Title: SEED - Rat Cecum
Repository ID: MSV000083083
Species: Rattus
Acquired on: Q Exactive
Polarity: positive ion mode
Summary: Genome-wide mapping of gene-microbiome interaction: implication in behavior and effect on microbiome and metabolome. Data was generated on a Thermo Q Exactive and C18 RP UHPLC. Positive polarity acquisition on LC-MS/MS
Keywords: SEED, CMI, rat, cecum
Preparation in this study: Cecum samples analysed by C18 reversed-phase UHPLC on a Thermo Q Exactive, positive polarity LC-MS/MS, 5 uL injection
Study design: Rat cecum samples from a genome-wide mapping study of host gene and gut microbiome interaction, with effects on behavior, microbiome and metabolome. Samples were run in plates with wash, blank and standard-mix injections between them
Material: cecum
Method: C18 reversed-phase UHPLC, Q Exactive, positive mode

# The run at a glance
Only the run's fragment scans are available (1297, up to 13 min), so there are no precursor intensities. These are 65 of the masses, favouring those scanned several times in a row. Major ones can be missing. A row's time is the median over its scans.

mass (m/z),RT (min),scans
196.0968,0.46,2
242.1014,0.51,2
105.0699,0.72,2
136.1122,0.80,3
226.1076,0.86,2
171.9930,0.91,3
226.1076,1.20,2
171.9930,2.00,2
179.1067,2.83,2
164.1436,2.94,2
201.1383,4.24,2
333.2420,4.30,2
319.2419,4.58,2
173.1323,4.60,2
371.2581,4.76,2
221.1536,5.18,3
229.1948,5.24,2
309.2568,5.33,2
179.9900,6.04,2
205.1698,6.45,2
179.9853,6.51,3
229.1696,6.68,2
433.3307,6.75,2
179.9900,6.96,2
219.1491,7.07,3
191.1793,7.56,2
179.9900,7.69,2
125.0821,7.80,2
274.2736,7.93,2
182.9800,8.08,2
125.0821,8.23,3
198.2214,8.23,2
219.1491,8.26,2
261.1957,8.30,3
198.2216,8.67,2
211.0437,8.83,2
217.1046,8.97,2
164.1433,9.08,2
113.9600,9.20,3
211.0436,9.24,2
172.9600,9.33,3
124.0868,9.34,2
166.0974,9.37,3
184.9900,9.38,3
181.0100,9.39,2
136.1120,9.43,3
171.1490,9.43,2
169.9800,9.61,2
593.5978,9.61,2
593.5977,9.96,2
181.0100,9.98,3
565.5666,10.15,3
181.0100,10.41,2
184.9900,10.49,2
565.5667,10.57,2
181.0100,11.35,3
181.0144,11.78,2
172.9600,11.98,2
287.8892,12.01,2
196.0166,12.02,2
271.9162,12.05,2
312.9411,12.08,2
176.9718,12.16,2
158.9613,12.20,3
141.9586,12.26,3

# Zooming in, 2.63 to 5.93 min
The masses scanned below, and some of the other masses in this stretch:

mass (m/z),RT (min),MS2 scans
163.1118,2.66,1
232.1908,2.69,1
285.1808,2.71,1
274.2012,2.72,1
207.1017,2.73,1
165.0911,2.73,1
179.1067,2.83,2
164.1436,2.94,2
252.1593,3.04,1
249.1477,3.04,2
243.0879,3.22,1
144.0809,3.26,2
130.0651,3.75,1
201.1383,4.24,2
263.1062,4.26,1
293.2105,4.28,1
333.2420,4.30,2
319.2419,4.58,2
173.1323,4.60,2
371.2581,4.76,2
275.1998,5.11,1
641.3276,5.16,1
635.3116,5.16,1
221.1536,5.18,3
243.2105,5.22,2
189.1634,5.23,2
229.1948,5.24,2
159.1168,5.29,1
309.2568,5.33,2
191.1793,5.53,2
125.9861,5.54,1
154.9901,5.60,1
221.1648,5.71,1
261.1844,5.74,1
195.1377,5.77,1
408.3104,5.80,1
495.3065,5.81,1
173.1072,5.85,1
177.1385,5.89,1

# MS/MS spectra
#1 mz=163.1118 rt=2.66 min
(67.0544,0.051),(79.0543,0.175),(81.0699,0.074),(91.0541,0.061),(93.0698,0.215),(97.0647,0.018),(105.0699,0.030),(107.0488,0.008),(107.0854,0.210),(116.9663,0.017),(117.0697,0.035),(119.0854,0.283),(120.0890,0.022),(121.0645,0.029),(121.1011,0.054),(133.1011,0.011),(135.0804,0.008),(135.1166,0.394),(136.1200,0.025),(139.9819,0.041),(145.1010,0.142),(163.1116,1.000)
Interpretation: The ion is C11H15O+. Confidence 1.00.
Assigned peaks:
67.0544 = C5H7+ (loss of C6H8O)
79.0543 = C6H7+ (loss of C5H8O)
81.0699 = C6H9+ (loss of C5H6O)
91.0541 = C7H7+ (loss of C4H8O)
93.0698 = C7H9+ (loss of C4H6O)
97.0647 = C6H9O+ (loss of C5H6)
105.0699 = C8H9+ (loss of C3H6O)
107.0854 = C8H11+ (loss of C3H4O)
117.0697 = C9H9+ (loss of C2H6O)
119.0854 = C9H11+ (loss of C2H4O)
121.0645 = C8H9O+ (loss of C3H6)
121.1011 = C9H13+ (loss of C2H2O)
135.1166 = C10H15+ (loss of CO)
145.1010 = C11H13+ (loss of H2O)
163.1116 = precursor

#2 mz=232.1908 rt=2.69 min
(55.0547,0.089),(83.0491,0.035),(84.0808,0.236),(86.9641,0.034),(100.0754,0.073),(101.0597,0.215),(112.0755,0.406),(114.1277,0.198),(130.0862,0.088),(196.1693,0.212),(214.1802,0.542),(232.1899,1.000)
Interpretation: C12H26NO3+; most likely C12H25NO3 as [M+H]+. No structure assigned. Confidence 0.99.
Assigned peaks:
55.0547 = C4H7+ (loss of C8H19NO3)
83.0491 = C5H7O+
84.0808 = C5H10N+ (loss of C7H16O3)
100.0754 = C5H10NO+ (loss of C7H16O2)
101.0597 = C5H9O2+ (loss of C7H17NO)
112.0755 = C6H10NO+
114.1277 = C7H16N+ (loss of C5H10O3)
130.0862 = C6H12NO2+ (loss of C6H14O)
196.1693 = C12H22NO+ (loss of 2 H2O)
214.1802 = C12H24NO2+ (loss of H2O)
232.1899 = precursor

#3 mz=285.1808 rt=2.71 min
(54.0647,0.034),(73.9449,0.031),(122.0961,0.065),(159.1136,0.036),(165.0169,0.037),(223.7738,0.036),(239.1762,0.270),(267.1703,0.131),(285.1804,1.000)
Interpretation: The ion is C14H25N2O4+. Confidence 0.95.
Assigned peaks:
122.0961 = C8H12N+ (loss of C6H13NO4)
159.1136 = C7H15N2O2+ (loss of C7H10O2)
239.1762 = C13H23N2O2+ (loss of CH2O2)
267.1703 = C14H23N2O3+ (loss of H2O)
285.1804 = precursor

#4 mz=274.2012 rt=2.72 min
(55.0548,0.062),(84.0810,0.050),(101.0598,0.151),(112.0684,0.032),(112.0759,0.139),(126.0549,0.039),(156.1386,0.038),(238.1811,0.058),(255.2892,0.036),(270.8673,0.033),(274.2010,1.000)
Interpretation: C14H28NO4+; most likely C14H27NO4 as [M+H]+. No structure assigned. Confidence 0.96. Class: Fatty Acyls.
Ranked candidates for C14H27NO4 [M+H]+:
O=C(O)CCCCCCCCNCCCCC(=O)O (in silico) 0.20
something else 0.80
Assigned peaks:
55.0548 = C4H7+
84.0810 = C5H10N+ (loss of C9H18O4)
101.0598 = C5H9O2+ (loss of C9H19NO2)
112.0759 = C6H10NO+ (loss of C8H18O3)
126.0549 = C6H8NO2+
156.1386 = C9H18NO+ (loss of C5H10O3)
238.1811 = C14H24NO2+ (loss of 2 H2O)
274.2010 = precursor

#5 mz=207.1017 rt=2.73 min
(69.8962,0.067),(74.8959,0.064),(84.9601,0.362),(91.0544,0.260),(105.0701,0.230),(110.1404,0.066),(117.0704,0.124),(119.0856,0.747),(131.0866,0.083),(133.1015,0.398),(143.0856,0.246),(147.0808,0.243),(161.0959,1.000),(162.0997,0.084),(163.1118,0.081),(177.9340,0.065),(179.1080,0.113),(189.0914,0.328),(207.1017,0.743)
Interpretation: The ion is C12H15O3+. Confidence 1.00.
Assigned peaks:
91.0544 = C7H7+ (loss of C5H8O3)
105.0701 = C8H9+ (loss of C4H6O3)
117.0704 = C9H9+ (loss of C3H6O3)
119.0856 = C9H11+ (loss of C3H4O3)
133.1015 = C10H13+ (loss of C2H2O3)
143.0856 = C11H11+ (loss of CH2O2 + H2O)
147.0808 = C10H11O+ (loss of C2H4O2)
161.0959 = C11H13O+ (loss of CH2O2)
163.1118 = C11H15O+ (loss of CO2)
189.0914 = C12H13O2+ (loss of H2O)
207.1017 = precursor

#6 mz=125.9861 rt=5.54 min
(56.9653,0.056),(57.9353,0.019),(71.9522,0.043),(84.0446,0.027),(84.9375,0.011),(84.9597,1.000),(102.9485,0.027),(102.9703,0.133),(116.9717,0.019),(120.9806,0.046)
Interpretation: Reads as inorganic or metal-containing ion. Confidence 0.80.

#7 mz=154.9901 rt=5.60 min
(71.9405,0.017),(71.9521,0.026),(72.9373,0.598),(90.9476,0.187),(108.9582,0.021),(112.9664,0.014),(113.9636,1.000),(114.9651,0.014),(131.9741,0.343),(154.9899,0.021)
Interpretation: Reads as inorganic or metal-containing ion. Confidence 0.80.

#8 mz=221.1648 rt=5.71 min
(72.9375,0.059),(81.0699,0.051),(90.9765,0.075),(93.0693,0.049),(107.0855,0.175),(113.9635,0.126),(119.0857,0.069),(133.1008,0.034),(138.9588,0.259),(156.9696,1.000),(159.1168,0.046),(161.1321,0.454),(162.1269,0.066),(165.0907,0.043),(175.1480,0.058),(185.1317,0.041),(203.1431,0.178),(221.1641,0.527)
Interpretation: Reads as inorganic or metal-containing ion. This scan alone may not settle the call. Confidence 0.78.

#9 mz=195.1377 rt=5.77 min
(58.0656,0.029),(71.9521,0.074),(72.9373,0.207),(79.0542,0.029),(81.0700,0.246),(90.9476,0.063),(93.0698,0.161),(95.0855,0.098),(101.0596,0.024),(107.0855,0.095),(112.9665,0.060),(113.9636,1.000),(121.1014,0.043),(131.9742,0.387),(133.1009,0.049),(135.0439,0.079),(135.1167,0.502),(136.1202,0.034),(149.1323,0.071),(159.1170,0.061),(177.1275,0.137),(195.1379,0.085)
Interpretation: C12H19O2+; most likely C12H18O2 as [M+H]+. No structure assigned. Much of the strong signal is not assigned to this ion.

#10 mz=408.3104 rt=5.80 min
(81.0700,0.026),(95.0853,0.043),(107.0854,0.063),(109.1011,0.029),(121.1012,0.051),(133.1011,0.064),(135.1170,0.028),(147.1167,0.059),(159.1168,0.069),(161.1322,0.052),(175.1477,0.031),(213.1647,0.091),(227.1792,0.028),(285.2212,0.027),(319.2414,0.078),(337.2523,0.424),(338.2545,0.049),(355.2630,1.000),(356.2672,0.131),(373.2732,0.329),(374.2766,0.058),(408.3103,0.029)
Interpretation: Tentatively 7alpha-hydroxy-3-oxo-5beta-cholan-24-oate, CC(CCC(=O)O)C1CCC2C3C(O)CC4CC(=O)CCC4(C)C3CCC12C or a related isomer (C24H38O4, [M+NH4]+). Confidence 0.68. Class: Steroids and steroid derivatives.
Assigned peaks:
95.0853 = C7H11+
107.0854 = C8H11+
121.1012 = C9H13+
133.1011 = C10H13+
147.1167 = C11H15+
159.1168 = C12H15+
161.1322 = C12H17+
319.2414 = C24H31+
337.2523 = C24H33O+
355.2630 = C24H35O2+ (loss of 2 H2O + NH3)
373.2732 = C24H37O3+ (loss of H2O + NH3)
408.3103 = precursor

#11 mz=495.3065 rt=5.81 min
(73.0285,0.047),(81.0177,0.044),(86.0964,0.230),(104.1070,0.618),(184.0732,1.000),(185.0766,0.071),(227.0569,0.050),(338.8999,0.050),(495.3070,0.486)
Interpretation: Low-mass fragments fit 104.1070 C5H14NO+, 86.0964 C5H12N+. Possible markers: 104.1070 (choline). Ranked ion formulas (unconfirmed): C26H43N2O7+ 0.42. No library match.

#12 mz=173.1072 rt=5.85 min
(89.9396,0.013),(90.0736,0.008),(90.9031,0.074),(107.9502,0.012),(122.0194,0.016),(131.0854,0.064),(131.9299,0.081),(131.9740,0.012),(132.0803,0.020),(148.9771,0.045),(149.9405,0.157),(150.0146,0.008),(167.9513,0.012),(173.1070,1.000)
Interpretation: Reads as inorganic or metal-containing ion. This scan alone may not settle the call. Confidence 0.78.

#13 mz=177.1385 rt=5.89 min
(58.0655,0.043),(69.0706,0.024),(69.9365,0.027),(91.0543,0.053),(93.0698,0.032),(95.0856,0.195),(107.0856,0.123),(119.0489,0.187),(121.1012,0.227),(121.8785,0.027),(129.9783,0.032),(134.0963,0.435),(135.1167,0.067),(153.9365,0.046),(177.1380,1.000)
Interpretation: C11H17N2+; most likely C11H16N2 as [M+H]+. No structure assigned. Confidence 0.89.
Ranked candidates for C11H16N2 [M+H]+:
1-(3-Methylphenyl)piperazine, Cc1cccc(N2CCNCC2)c1 0.10
1-(4-methylphenyl)piperazine, Cc1ccc(N2CCNCC2)cc1 0.06
Ortho-Methylphenylpiperazine, Cc1ccccc1N1CCNCC1 0.04
something else 0.80
Assigned peaks:
58.0655 = C3H8N+ (loss of C8H9N)
69.0706 = C5H9+ (loss of C6H8N2)
91.0543 = C7H7+ (loss of C4H10N2)
93.0698 = C7H9+ (loss of C4H8N2)
95.0856 = C7H11+ (loss of C4H6N2)
107.0856 = C8H11+ (loss of C3H6N2)
121.1012 = C9H13+ (loss of C2H4N2)
134.0963 = C9H12N+ (loss of C2H5N)
135.1167 = C10H15+ (loss of CH2N2)
177.1380 = precursor

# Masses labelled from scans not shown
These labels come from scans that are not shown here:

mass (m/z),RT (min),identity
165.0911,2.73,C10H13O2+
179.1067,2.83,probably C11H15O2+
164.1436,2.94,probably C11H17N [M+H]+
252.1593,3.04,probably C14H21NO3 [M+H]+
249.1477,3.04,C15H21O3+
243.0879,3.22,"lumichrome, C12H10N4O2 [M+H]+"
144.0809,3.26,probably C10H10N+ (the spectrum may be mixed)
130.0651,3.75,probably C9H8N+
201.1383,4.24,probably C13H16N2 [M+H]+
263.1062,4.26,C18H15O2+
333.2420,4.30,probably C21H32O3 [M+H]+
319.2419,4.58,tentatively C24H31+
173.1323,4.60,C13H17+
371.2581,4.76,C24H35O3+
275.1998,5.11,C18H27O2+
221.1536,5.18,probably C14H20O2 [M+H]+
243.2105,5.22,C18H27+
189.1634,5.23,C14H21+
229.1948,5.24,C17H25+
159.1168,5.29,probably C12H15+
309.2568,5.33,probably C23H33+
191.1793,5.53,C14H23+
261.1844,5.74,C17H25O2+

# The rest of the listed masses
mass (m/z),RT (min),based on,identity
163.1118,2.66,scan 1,C11H15O+
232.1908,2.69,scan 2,probably C12H25NO3 [M+H]+
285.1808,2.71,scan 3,C14H25N2O4+
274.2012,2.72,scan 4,probably C14H27NO4 [M+H]+
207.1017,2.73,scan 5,C12H15O3+
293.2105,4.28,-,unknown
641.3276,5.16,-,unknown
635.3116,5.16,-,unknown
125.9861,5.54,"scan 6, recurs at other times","probably an inorganic or metal-containing ion (perhaps background, or a peak's tail)"
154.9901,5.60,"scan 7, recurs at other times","probably an inorganic or metal-containing ion (perhaps background, or a peak's tail)"
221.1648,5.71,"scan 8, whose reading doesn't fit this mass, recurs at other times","unknown (perhaps background, or a peak's tail)"
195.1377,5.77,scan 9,probably C12H18O2 [M+H]+ (the spectrum may be mixed)
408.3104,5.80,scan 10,"tentatively 7alpha-hydroxy-3-oxo-5beta-cholan-24-oate or an isomer, C24H38O4 [M+NH4]+"
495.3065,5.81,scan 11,unknown
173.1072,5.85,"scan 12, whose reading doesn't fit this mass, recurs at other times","unknown (perhaps background, or a peak's tail)"
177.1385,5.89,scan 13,probably C11H16N2 [M+H]+